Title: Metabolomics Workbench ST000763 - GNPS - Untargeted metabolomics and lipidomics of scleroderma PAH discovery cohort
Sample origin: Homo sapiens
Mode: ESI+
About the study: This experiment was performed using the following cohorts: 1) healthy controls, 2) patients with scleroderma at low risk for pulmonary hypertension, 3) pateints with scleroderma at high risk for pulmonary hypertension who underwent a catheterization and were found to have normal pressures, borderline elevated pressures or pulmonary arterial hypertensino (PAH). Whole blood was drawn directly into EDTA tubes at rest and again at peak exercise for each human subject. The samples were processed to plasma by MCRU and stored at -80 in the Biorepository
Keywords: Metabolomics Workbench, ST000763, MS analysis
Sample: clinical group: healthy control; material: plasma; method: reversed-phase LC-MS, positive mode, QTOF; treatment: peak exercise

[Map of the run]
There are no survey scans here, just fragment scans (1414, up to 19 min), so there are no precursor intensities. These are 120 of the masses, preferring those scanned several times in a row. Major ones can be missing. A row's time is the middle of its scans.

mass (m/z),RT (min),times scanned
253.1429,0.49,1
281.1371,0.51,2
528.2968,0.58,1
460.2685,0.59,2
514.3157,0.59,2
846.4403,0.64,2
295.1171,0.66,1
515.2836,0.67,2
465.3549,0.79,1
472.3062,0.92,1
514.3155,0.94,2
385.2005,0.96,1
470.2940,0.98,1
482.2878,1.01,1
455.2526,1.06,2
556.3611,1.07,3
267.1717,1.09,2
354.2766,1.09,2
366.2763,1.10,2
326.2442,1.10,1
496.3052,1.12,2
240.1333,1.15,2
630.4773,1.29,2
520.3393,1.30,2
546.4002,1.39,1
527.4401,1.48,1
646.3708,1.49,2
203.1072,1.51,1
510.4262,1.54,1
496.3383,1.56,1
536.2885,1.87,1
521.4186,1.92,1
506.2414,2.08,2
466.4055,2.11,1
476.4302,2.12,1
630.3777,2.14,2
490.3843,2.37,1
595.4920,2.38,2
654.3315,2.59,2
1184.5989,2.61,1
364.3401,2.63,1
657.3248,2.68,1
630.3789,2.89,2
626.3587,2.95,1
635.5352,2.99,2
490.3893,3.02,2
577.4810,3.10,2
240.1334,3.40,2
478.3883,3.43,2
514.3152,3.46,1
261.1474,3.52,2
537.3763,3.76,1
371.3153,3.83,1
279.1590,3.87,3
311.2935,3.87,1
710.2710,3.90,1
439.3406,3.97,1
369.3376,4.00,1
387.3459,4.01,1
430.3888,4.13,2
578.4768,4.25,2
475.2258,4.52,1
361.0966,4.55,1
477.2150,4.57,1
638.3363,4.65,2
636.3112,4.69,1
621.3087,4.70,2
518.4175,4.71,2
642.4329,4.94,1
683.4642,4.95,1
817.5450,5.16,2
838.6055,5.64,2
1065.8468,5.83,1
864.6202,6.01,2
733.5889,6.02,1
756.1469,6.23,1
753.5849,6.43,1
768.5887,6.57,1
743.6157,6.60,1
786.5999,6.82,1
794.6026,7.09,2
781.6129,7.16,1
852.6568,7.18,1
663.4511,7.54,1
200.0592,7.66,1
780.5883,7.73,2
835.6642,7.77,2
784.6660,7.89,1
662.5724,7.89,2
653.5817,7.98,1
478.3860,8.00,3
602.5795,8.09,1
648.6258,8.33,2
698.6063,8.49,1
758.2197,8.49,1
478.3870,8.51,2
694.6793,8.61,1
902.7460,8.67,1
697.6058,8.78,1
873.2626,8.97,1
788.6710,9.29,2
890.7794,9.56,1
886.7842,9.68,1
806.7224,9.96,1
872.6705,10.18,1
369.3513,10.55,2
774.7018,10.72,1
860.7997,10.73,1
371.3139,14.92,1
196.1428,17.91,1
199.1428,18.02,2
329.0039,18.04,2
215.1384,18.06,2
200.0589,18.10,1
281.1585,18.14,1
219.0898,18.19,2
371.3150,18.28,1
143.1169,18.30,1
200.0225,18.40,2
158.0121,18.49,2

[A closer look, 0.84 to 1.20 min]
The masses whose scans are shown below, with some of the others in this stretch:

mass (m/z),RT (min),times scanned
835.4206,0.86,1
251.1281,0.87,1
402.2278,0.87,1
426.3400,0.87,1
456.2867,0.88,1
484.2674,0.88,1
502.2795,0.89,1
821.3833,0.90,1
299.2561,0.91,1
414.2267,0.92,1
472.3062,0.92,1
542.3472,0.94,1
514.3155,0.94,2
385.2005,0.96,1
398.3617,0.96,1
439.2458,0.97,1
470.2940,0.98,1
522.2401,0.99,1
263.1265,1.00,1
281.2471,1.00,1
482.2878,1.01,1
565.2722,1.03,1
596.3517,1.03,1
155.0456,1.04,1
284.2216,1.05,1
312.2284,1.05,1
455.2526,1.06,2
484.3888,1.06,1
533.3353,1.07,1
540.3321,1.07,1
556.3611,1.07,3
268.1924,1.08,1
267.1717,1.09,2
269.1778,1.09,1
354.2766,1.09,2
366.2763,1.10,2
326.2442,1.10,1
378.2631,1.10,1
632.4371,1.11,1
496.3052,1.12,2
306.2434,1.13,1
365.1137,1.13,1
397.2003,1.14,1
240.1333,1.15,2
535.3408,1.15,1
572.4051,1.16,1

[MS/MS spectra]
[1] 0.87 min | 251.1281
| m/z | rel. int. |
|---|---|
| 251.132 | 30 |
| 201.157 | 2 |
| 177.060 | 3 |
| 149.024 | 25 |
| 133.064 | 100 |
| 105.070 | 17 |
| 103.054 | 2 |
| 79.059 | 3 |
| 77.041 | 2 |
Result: Ion C14H19O4+, likely [M+H]+ of C14H18O4; structure open. Estimated probability 0.81. Class: Benzene and substituted derivatives.
Annotated peaks: 105.070: C8H9+ loss of C6H10O4; 133.064: C9H9O+ loss of C5H10O3; 149.024: C8H5O3+ loss of C6H14O

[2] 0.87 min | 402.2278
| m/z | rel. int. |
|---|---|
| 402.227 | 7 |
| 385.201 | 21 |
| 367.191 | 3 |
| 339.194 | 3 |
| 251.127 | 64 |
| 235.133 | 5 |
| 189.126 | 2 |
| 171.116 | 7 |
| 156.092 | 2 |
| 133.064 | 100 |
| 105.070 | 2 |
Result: Tentative composition C23H32NO5+. Estimated probability 0.67.
Annotated peaks: 133.064: C9H9O+; 171.116: C13H15+; 235.133: C14H19O3+ loss of C9H13NO2; 251.127: C14H19O4+ loss of C9H13NO; 385.201: C23H29O5+ loss of NH3; 402.227: C23H32NO5+ precursor

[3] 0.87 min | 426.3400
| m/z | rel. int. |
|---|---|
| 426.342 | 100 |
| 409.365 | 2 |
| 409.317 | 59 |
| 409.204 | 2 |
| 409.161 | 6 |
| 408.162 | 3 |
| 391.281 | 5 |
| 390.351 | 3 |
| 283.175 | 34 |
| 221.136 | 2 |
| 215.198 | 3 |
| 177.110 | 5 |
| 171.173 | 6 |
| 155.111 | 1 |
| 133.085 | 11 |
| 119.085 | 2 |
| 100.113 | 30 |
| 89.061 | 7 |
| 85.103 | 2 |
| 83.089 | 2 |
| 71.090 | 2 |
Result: Tentative composition C21H48NO7+. Estimated probability 0.87. Class: Organooxygen compounds. A better scan would help confirm this.
Annotated peaks: 283.175: C12H27O7+ loss of C9H21N; 409.317: C21H45O7+ loss of NH3; 426.342: C21H48NO7+ precursor

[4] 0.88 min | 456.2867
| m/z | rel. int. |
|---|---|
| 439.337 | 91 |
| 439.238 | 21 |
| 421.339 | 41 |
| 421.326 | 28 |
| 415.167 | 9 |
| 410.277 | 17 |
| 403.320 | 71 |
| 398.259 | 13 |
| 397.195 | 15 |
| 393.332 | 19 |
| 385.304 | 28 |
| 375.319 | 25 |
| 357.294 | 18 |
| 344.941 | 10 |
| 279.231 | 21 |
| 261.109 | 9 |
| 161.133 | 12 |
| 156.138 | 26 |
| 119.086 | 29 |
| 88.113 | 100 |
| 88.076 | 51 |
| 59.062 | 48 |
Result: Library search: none. No confident formula. By mass alone: 161.133 C12H17+, 119.086 C9H11+, 88.113 C5H14N+, 88.076 C4H10NO+.

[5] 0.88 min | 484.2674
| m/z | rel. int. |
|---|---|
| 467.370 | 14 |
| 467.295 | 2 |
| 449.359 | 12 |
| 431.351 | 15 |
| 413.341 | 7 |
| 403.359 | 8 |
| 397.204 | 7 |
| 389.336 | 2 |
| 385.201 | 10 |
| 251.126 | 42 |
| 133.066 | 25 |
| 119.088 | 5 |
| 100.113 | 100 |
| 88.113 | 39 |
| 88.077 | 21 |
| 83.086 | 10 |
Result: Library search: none. No confident formula. By mass alone: 100.113 C6H14N+, 88.113 C5H14N+, 88.077 C4H10NO+, 83.086 C6H11+.

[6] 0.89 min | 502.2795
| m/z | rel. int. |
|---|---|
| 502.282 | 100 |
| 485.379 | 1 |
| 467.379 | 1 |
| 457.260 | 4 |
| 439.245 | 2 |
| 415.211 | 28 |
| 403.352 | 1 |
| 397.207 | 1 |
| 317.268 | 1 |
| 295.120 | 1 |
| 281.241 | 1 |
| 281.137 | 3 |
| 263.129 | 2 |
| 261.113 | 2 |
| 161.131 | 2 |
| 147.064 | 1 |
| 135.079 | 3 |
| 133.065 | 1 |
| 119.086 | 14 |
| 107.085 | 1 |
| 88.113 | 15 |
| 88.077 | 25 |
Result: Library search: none. Tentative formulas, best first: C28H40NO7+ 0.51. Assuming C28H40NO7+: fragment formulas: 457.260 C27H37O6+, 439.245 C27H35O5+, 415.211 C24H31O6+, 281.137 C15H21O5+, 263.129 C15H19O4+, 261.113 C15H17O4+, 161.131 C12H17+, 135.079 C9H11O+, 119.086 C9H11+. Mass differences fit CH3NO to 457.260.

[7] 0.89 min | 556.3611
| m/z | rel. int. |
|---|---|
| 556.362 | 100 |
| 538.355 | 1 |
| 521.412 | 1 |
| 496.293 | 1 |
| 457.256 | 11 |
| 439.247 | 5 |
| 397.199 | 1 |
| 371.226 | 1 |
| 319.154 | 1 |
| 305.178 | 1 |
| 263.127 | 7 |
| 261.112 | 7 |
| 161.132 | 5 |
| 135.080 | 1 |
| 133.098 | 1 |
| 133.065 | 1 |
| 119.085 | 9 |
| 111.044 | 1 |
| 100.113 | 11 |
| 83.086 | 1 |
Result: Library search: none. Tentative formulas, best first: C33H50NO6+ 0.50. Assuming C33H50NO6+: peaks explained: 538.355 C33H48NO5+, 457.256 C27H37O6+, 439.247 C27H35O5+, 397.199 C24H29O5+, 319.154 C18H23O5+, 263.127 C15H19O4+, 261.112 C15H17O4+, 161.132 C12H17+, 135.080 C9H11O+, 133.065 C9H9O+, 119.085 C9H11+, 111.044 C6H7O2+, 100.113 C6H14N+, 83.086 C6H11+. Mass differences fit H2O to 538.355.

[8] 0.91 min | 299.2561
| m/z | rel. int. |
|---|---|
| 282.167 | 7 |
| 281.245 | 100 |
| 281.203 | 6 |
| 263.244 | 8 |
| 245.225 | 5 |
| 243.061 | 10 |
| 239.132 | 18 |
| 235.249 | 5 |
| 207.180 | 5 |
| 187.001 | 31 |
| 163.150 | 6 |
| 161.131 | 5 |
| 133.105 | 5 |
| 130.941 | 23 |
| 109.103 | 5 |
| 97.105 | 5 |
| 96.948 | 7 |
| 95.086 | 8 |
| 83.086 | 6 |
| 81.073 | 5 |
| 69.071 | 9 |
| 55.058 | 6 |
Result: The ion is C18H35O3+. A better scan would help confirm this.

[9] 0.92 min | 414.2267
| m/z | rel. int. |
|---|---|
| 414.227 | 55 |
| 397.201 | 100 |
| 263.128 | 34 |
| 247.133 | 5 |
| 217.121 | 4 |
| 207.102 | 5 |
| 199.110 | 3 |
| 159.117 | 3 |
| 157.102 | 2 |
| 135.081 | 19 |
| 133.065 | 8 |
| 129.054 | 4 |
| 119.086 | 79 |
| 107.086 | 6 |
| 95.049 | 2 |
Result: Ion C24H32NO5+, likely [M+NH4]+ of C24H28O5; structure open. Estimated probability 0.88.
Annotated peaks: 107.086: C8H11+; 119.086: C9H11+; 129.054: C6H9O3+; 133.065: C9H9O+; 135.081: C9H11O+; 207.102: C12H15O3+; 217.121: C14H17O2+ loss of C10H15NO3; 247.133: C15H19O3+ loss of C9H13NO2; 263.128: C15H19O4+ loss of C9H13NO; 397.201: C24H29O5+ loss of NH3; 414.227: C24H32NO5+ precursor

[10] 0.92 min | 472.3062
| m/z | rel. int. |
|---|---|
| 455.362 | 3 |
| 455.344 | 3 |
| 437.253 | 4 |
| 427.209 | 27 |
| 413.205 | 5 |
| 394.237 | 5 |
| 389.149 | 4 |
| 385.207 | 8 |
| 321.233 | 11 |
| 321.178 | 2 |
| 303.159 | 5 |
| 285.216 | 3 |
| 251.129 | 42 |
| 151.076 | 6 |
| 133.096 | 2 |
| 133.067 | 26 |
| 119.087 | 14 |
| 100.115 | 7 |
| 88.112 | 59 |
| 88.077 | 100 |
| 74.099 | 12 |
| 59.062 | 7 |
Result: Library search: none. No confident formula. By mass alone: 88.112 C5H14N+, 88.077 C4H10NO+.

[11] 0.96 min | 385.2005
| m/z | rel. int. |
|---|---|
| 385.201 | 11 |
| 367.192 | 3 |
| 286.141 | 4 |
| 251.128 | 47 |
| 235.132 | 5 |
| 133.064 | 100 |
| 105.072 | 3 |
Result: Ion C23H29O5+, likely [M+H]+ of C23H28O5; structure open. Estimated probability 0.86.
Annotated peaks: 133.064: C9H9O+; 235.132: C14H19O3+ loss of C9H10O2; 251.128: C14H19O4+ loss of C9H10O; 385.201: C23H29O5+ precursor

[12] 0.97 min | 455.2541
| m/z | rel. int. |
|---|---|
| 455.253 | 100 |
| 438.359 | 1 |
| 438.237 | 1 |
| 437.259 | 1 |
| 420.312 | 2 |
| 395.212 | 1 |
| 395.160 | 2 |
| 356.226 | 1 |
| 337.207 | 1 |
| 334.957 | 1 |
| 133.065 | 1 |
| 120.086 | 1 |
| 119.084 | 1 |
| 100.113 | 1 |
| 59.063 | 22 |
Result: Tentative composition C26H35N2O5+. Another ion of the same compound would help confirm this.

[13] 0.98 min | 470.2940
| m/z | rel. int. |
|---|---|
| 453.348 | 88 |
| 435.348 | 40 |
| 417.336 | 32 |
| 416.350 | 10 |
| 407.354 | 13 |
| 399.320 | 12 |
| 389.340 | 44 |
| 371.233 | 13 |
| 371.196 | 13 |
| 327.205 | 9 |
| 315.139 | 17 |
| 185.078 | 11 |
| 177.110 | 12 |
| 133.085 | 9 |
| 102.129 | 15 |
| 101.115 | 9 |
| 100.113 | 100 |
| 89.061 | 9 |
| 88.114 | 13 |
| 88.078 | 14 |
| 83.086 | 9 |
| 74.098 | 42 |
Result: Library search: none. No confident formula. By mass alone: 100.113 C6H14N+, 83.086 C6H11+.

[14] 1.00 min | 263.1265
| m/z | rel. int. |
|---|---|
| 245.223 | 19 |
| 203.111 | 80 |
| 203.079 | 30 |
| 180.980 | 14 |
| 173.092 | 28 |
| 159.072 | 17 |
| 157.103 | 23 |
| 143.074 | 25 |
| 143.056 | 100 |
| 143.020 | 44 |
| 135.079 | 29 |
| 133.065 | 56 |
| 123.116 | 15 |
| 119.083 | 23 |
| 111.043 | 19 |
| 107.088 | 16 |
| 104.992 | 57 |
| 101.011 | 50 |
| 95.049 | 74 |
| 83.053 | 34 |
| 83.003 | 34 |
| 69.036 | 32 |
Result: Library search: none. No confident formula.

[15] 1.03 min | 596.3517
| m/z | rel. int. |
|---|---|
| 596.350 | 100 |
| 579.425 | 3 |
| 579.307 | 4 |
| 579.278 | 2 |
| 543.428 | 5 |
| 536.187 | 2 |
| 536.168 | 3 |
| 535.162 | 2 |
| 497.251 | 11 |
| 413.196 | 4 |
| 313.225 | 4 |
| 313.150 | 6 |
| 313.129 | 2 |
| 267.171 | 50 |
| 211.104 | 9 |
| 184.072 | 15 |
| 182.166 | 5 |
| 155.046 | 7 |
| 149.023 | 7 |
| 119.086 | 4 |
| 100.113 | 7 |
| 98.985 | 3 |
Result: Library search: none. No confident formula. By mass alone: 119.086 C9H11+, 100.113 C6H14N+.

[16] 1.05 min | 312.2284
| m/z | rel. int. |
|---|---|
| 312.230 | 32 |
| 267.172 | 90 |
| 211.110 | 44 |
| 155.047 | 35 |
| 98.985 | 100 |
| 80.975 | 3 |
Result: Ion C14H35NO4P+, likely [M+NH4]+ of C14H31O4P; structure open. Estimated probability 0.71. Class: Organic phosphoric acids and derivatives.
Ranked candidates for C14H31O4P [M+NH4]+: dibutyl hexyl phosphate, CCCCCCOP(=O)(OCCCC)OCCCC (11%); butyl ethyl octyl phosphate, CCCCCCCCOP(=O)(OCC)OCCCC (4%); something else (85%)
Annotated peaks: 98.985: H4O4P+; 155.047: C4H12O4P+ loss of C10H23N; 211.110: C8H20O4P+ loss of C6H15N; 267.172: C12H28O4P+ loss of C2H7N; 312.230: C14H35NO4P+ precursor

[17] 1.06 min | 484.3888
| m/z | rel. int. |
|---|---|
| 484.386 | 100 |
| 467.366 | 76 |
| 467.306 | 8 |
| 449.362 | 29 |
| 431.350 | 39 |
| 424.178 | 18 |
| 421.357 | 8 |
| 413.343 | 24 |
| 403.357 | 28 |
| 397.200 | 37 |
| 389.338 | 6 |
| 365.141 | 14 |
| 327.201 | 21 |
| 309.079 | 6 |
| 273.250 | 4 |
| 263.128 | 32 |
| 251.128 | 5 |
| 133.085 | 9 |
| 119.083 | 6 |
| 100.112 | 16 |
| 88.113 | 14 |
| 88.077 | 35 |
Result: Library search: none. No confident formula. By mass alone: 100.112 C6H14N+, 88.113 C5H14N+, 88.077 C4H10NO+.

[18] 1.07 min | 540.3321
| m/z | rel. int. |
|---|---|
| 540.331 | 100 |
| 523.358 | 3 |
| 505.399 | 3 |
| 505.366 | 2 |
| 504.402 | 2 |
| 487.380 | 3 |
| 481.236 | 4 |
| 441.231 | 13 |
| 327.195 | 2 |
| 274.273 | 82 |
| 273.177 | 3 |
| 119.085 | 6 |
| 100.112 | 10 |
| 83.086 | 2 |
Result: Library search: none. Tentative formulas, best first: C32H46NO6+ 0.21; C29H50NO6S+ 0.17. By mass alone: 100.112 C6H14N+.

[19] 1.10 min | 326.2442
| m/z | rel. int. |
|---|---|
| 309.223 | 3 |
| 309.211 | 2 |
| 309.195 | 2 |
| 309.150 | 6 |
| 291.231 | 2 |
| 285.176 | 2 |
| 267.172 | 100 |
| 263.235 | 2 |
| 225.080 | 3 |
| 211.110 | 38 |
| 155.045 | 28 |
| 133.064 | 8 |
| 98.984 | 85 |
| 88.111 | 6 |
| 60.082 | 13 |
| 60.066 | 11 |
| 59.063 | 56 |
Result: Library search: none. No confident formula. Mass differences fit C3H9N to 267.172. By mass alone: 155.045 C6H7N2O3+.

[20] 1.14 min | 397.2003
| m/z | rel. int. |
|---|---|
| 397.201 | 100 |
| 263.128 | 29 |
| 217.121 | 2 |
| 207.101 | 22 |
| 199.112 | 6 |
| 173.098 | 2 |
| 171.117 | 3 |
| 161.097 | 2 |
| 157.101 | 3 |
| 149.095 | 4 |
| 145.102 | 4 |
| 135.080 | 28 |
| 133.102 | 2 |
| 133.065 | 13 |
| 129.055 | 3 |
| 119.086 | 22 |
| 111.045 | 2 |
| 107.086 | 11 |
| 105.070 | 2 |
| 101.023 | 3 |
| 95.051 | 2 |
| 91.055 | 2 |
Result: Tentative composition C24H29O5+. Estimated probability 0.58.
Ranked candidates for C24H30O6 [M+H-H2O]+: Dimethyldibenzylidene sorbitol, Cc1ccc(C2OC3COC(c4ccc(C)c(C)c4)OC3C(C(O)CO)O2)cc1C (10%); Cc1cc(C)cc(C2OC3COC(c4cc(C)cc(C)c4)OC3C(C(O)CO)O2)c1 (3%); something else (87%)
Annotated peaks: 91.055: C7H7+; 101.023: C4H5O3+; 105.070: C8H9+; 107.086: C8H11+; 119.086: C9H11+; 129.055: C6H9O3+; 133.065: C9H9O+; 133.102: C10H13+; 135.080: C9H11O+; 145.102: C11H13+; 149.095: C10H13O+; 157.101: C12H13+; 161.097: C11H13O+; 171.117: C13H15+; 199.112: C14H15O+ loss of C10H14O4; 207.101: C12H15O3+ loss of C12H14O2; 217.121: C14H17O2+ loss of C10H12O3; 263.128: C15H19O4+ loss of C9H10O; 397.201: C24H29O5+ precursor

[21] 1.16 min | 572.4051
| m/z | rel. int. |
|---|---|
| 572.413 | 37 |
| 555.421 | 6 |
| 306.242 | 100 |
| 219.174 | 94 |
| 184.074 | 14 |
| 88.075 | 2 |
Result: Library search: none. Tentative formulas, best first: C33H54N3O5+ 0.09.

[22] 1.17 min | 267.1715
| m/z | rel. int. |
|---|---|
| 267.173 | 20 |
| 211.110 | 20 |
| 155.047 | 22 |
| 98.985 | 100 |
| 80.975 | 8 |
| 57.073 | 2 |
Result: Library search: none. Tentative formulas, best first: C14H28KO2+ 0.19. Mass differences fit C4H8 to 211.110.

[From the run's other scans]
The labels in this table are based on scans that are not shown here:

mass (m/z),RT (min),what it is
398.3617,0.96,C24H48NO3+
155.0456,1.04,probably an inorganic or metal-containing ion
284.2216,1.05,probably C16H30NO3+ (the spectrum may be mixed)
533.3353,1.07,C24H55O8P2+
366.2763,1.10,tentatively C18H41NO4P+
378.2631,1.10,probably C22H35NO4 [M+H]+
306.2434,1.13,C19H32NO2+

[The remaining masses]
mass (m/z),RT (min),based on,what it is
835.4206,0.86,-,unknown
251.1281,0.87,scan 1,probably C14H18O4 [M+H]+
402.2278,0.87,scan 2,tentatively C23H32NO5+
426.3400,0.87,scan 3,tentatively C21H48NO7+
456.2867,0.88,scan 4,unknown
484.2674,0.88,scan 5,unknown
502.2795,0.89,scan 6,unknown
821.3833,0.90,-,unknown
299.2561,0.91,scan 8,probably C18H35O3+
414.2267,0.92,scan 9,probably C24H28O5 [M+NH4]+
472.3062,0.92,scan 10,unknown
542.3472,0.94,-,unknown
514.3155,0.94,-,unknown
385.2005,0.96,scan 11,probably C23H28O5 [M+H]+
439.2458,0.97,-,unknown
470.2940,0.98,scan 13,unknown
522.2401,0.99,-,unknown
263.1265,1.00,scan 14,unknown
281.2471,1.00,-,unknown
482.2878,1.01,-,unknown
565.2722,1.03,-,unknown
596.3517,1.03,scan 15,unknown
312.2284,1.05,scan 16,probably C14H31O4P [M+NH4]+
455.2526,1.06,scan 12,tentatively C26H35N2O5+
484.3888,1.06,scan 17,unknown
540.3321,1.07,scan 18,unknown
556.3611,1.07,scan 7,unknown
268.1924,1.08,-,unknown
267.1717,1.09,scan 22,unknown
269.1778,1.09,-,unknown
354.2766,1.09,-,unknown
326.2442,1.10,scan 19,unknown
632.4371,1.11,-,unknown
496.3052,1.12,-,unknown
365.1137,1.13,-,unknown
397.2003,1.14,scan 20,tentatively C24H29O5+
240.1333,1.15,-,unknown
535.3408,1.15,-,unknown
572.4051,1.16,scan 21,unknown